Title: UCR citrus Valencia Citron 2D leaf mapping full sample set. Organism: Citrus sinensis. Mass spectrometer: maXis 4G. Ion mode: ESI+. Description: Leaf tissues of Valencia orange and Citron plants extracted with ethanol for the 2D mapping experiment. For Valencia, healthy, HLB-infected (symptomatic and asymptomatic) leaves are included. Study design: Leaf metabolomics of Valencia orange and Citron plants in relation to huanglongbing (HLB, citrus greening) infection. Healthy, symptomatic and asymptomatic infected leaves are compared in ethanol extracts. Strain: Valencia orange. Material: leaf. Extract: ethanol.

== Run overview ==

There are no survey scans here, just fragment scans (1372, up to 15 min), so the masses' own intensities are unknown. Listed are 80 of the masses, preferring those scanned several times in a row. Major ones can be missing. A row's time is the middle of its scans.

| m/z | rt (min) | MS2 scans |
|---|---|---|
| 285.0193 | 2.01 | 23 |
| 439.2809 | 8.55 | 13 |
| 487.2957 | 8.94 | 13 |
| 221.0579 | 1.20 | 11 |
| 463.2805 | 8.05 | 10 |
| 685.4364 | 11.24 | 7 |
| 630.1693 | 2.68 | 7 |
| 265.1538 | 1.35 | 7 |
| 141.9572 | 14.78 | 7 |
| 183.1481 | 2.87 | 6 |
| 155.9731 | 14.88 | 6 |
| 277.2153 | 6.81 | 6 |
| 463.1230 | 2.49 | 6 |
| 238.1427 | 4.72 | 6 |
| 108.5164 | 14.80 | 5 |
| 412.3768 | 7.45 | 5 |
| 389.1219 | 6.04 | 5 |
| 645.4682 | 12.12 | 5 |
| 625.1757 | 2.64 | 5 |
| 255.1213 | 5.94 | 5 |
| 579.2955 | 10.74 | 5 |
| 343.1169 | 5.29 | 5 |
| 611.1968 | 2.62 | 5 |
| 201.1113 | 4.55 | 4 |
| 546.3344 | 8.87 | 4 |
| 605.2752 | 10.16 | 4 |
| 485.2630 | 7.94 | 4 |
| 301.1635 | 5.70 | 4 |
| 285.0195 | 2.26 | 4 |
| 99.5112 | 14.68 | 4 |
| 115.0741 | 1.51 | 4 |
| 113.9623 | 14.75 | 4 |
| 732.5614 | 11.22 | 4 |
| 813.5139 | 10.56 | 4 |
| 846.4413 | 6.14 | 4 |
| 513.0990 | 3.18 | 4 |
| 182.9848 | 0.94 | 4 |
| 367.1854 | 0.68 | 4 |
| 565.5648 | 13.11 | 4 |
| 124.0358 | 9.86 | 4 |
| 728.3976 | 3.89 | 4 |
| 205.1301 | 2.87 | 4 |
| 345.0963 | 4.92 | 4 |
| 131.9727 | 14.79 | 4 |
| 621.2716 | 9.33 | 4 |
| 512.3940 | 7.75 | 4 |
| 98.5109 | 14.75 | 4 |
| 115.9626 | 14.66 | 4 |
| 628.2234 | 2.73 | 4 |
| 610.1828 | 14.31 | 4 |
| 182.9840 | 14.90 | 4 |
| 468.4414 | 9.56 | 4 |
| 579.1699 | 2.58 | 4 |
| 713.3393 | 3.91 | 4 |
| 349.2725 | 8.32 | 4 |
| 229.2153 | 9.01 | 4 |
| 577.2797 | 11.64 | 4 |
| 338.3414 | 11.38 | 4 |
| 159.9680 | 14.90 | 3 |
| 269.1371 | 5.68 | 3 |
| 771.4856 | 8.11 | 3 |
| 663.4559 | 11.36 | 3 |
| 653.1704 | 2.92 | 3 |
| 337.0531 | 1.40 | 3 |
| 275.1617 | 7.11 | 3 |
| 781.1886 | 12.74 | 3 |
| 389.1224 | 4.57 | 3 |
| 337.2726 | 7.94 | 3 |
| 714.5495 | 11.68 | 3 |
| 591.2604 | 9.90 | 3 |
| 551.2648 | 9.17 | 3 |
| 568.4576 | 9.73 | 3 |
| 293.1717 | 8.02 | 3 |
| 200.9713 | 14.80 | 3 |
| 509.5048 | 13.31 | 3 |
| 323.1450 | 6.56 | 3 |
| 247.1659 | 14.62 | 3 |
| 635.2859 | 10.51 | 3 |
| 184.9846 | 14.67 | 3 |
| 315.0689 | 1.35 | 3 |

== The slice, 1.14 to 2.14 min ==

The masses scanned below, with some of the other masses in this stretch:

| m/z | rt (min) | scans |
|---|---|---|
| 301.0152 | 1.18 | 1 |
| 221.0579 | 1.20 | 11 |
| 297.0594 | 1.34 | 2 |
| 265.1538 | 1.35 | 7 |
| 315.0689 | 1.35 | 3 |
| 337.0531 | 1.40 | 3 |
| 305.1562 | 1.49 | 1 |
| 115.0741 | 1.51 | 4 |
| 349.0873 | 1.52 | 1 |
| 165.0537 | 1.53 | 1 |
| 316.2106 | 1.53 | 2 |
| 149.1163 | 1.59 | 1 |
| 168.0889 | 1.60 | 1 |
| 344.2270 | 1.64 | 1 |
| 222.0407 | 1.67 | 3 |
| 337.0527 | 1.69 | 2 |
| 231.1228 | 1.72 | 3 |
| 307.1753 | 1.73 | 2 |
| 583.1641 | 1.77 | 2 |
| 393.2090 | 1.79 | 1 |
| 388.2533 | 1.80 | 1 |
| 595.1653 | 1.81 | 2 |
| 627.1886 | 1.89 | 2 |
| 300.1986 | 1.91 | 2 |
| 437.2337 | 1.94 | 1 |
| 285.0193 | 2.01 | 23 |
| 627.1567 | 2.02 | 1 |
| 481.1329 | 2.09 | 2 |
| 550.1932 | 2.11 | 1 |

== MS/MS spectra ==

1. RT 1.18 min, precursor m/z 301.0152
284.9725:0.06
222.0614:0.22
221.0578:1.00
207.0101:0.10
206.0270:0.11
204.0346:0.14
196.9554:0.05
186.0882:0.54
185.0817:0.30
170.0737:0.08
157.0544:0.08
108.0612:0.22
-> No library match. Ranked ion formulas (unconfirmed): C10H10ClN4O3S+, score 0.21. Losses from the precursor: SO3 to 221.0578.

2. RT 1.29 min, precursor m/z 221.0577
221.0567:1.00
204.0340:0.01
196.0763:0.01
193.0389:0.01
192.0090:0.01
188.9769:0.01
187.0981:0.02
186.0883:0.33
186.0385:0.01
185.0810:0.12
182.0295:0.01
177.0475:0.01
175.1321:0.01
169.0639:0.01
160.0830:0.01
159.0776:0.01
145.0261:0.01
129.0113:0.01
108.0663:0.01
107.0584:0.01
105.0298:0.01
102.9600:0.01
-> Ion C10H10ClN4+, likely [M+H]+ of C10H9ClN4; structure open.
Chance of each structure for C10H9ClN4 [M+H]+:
4-N-(6-chloropyridazin-3-yl)benzene-1,4-diamine, Nc1ccc(Nc2ccc(Cl)nn2)cc1 29%
4-N-(5-chloropyrimidin-2-yl)benzene-1,4-diamine, Nc1ccc(Nc2ncc(Cl)cn2)cc1 4%
Nc1ccc(Nc2nccc(Cl)n2)cc1 (in silico) 3%
other 64%
Peak assignments:
221.0567 = C10H10ClN4+ precursor
185.0810 = C10H9N4+

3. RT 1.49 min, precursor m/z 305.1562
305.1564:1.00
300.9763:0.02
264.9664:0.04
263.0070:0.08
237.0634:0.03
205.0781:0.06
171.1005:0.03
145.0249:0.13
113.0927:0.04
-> Ion formula probably C12H26NaO7+. Another ion of the same compound would help confirm this.

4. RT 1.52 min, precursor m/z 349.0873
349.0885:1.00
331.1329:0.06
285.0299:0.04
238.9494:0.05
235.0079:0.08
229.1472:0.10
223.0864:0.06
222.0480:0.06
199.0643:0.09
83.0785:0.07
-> Ion formula probably C15H18NaO8+. A better scan would help confirm this.

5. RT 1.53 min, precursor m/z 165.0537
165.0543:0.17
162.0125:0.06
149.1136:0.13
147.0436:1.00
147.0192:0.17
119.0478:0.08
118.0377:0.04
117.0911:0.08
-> Ion formula C9H9O3+; adduct and structure open. A better scan would help confirm this.
Peak assignments:
165.0543 = C9H9O3+ precursor
147.0436 = C9H7O2+
119.0478 = C8H7O+

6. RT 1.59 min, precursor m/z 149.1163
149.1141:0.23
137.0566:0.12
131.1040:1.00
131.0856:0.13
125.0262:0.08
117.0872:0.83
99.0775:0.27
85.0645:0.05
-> Ion formula C7H17O3+; adduct and structure open. A better scan would help confirm this.

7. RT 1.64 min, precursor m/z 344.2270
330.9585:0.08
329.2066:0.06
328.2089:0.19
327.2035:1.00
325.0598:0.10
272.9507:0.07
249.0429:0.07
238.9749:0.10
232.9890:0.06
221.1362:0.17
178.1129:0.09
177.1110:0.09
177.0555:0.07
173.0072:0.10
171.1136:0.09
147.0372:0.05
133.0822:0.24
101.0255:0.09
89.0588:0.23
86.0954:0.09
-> Ion formula C14H34NO8+; adduct and structure open. A better scan would help confirm this.

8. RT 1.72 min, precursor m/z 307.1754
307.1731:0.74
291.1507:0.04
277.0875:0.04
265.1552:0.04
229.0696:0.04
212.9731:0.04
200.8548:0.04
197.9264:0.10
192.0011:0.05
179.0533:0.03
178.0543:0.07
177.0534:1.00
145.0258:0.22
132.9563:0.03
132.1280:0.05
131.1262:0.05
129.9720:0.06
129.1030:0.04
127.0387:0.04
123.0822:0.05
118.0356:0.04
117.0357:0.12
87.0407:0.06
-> Tentatively Feruloyl agmatine, COc1cc(C=CC(=O)NCCCCNC(=N)N)ccc1O (C15H22N4O3, [M+H]+). A better scan would help confirm this.
Chance of each structure for C15H22N4O3 [M+H]+:
Feruloyl agmatine, COc1cc(C=CC(=O)NCCCCNC(=N)N)ccc1O 59%
COc1cc(C=CC(=O)NC(N)=NCCCCN)ccc1O 3%
other 38%
Peak assignments:
307.1731 = C15H23N4O3+ precursor
265.1552 = C14H21N2O3+
177.0534 = C10H9O3+
127.0387 = C6H7O3+

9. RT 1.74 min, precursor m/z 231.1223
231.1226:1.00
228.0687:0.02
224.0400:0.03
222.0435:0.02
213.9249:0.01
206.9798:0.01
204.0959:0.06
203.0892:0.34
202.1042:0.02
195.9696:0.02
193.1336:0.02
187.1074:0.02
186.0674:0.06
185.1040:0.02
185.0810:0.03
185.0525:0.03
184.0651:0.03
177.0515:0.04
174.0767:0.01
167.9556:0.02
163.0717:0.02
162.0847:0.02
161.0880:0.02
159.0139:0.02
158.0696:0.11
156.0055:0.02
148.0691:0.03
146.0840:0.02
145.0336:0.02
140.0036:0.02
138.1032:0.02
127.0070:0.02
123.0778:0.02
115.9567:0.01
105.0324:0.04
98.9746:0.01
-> Ion formula probably C12H15N4O+. A better scan would help confirm this.

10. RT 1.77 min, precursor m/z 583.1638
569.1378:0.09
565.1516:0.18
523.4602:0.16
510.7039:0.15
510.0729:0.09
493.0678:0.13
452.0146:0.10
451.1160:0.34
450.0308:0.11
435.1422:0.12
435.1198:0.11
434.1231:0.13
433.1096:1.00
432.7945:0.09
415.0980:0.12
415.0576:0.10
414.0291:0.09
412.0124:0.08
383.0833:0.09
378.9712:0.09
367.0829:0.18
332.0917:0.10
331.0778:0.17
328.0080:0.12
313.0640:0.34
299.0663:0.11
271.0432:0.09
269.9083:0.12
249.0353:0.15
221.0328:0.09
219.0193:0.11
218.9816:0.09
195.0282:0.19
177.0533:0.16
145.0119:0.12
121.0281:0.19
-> Ion formula probably C26H31O15+.
Peak assignments:
565.1516 = C26H29O14+
435.1422 = C25H23O7+
433.1096 = C21H21O10+
415.0980 = C21H19O9+
383.0833 = C13H19O13+
367.0829 = C13H19O12+
331.0778 = C17H15O7+
271.0432 = C11H11O8+
195.0282 = C9H7O5+
177.0533 = C10H9O3+
145.0119 = C5H5O5+
121.0281 = C7H5O2+

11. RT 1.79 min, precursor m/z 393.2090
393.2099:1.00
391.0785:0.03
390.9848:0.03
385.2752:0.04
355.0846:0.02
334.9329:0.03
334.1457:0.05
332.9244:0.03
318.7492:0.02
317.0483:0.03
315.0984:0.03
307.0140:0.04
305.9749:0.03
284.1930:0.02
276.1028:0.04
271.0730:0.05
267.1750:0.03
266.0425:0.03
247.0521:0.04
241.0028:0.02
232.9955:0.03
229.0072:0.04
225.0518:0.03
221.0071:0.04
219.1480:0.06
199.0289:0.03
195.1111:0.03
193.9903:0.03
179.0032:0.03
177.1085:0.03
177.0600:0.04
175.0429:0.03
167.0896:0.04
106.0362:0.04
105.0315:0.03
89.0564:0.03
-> Ion formula probably C16H34NaO9+. Another ion of the same compound would help confirm this.

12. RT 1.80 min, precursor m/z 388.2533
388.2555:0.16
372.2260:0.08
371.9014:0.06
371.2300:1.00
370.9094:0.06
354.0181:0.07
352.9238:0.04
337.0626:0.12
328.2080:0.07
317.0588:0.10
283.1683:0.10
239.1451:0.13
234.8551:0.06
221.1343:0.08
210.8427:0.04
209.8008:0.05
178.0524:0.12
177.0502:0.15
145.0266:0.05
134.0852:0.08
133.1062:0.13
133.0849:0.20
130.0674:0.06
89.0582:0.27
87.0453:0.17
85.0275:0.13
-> Ion formula C16H38NO9+; adduct and structure open. A better scan would help confirm this.

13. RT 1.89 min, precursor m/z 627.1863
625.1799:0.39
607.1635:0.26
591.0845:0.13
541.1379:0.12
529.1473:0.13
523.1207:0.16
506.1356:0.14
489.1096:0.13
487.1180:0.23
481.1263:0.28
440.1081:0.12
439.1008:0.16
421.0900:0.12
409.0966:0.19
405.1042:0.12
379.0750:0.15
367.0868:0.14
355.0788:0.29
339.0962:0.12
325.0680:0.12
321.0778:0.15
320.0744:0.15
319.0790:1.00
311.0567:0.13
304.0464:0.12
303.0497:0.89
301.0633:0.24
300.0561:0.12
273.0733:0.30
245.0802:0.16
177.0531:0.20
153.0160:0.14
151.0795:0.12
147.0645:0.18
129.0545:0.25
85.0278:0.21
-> Ion formula C28H35O16+; adduct and structure open. A better scan would help confirm this.
Chance of each structure for C28H34O16 [M+H]+:
COc1cc(O)c(C2CC(=O)c3c(O)cc(OC4OC(COC5OC(C)C(O)C(O)C5O)C(O)C(O)C4O)cc3O2)cc1O 11%
COc1ccc(C2Oc3cc(OC4OC(CO)C(O)C(O)C4OC4OC(C)C(O)C(O)C4O)cc(O)c3C(=O)C2O)cc1O 9%
COc1cc(C2Oc3cc(O)cc(O)c3C=C2OC2OC(COC3OC(C)C(O)C(O)C3O)C(O)C(O)C2O)cc(O)c1O 4%
other 76%
Peak assignments:
523.1207 = C27H23O11+
409.0966 = C15H21O13+
405.1042 = C16H21O12+
367.0868 = C13H19O12+
355.0788 = C19H15O7+
325.0680 = C18H13O6+
319.0790 = C16H15O7+
311.0567 = C17H11O6+
303.0497 = C15H11O7+
273.0733 = C15H13O5+
245.0802 = C14H13O4+
177.0531 = C10H9O3+
147.0645 = C6H11O4+
129.0545 = C6H9O3+
85.0278 = C4H5O2+

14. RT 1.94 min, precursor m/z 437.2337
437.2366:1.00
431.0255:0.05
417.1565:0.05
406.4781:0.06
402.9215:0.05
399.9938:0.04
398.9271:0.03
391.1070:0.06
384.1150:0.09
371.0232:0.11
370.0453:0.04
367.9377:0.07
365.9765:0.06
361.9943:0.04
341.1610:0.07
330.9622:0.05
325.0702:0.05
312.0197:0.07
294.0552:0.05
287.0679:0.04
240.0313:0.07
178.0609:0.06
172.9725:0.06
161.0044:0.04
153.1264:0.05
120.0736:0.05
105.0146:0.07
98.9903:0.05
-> Ion formula probably C18H38NaO10+. Another ion of the same compound would help confirm this.

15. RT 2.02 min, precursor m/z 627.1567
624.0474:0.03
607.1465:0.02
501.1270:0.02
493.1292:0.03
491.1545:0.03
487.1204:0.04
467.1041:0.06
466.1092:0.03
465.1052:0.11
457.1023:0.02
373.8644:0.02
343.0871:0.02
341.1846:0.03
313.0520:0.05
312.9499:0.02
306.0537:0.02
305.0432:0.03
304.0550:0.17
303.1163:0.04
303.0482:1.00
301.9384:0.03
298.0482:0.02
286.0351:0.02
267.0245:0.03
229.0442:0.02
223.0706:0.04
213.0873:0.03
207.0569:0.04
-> Ion C27H31O17+, likely [M+H]+ of C27H30O17; structure open.
Chance of each structure for C27H30O17 [M+H]+:
q-Gal-glu, O=c1c(OC2OC(CO)C(O)C(O)C2O)c(-c2ccc(O)c(O)c2)oc2cc(OC3OC(CO)C(O)C(O)C3O)cc(O)c12 41%
Quercetin-3,4'-O-di-beta-glucoside, O=c1c(OC2OC(CO)C(O)C(O)C2O)c(-c2ccc(OC3OC(CO)C(O)C(O)C3O)c(O)c2)oc2cc(O)cc(O)c12 8%
Linocinamarin, O=c1c(OC2OC(CO)C(O)C(O)C2O)c(-c2ccc(O)cc2)oc2c(OC3OC(CO)C(O)C(O)C3O)c(O)cc(O)c12 7%
Quercetin 3-gentiobioside, O=c1c(OC2OC(COC3OC(CO)C(O)C(O)C3O)C(O)C(O)C2O)c(-c2ccc(O)c(O)c2)oc2cc(O)cc(O)c12 4%
other 40%
Peak assignments:
467.1041 = C17H23O15+
313.0520 = C13H13O9+
303.0482 = C15H11O7+

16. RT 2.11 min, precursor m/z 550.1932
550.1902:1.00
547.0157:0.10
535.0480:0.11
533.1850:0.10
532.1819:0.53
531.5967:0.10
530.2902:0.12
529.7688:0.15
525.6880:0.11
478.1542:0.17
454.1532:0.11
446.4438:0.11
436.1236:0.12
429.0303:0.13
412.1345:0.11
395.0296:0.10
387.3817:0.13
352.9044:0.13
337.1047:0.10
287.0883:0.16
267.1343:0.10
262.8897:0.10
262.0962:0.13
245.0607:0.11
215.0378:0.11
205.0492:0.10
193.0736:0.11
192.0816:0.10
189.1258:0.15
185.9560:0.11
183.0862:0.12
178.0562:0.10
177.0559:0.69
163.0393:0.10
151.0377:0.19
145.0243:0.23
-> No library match. Ranked ion formulas (unconfirmed): C19H37NO15P+, score 0.10. Losses from the precursor: H2O to 532.1819.

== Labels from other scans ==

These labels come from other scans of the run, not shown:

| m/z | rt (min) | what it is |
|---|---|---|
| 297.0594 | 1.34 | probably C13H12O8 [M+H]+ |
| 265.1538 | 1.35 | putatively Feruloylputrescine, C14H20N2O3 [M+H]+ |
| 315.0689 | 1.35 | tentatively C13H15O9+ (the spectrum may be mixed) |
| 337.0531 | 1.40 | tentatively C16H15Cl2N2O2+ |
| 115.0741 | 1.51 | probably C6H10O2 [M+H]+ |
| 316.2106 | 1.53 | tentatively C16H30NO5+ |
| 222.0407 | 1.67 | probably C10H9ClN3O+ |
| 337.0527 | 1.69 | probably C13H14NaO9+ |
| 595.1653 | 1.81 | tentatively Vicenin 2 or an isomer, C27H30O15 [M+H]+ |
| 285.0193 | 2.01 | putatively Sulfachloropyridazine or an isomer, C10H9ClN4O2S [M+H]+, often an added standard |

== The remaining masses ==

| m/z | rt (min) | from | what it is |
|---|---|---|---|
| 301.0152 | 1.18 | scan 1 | no label |
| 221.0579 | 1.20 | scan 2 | probably C10H9ClN4 [M+H]+ |
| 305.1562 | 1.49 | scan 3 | tentatively C12H26NaO7+ |
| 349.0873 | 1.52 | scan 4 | tentatively C15H18NaO8+ |
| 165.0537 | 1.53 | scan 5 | probably C9H9O3+ |
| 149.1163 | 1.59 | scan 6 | probably C7H17O3+ |
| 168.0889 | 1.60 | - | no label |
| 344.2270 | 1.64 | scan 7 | probably C14H34NO8+ |
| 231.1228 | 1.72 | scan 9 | tentatively C12H15N4O+ |
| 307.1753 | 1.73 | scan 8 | tentatively Feruloyl agmatine, C15H22N4O3 [M+H]+ |
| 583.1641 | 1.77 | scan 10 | tentatively C26H31O15+ |
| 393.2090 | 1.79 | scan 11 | tentatively C16H34NaO9+ |
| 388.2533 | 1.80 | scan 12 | probably C16H38NO9+ |
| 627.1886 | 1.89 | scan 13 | probably C28H35O16+ |
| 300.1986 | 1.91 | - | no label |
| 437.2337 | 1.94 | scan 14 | tentatively C18H38NaO10+ |
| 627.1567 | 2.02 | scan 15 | probably C27H30O17 [M+H]+ |
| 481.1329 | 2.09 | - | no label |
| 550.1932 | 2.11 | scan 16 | no label |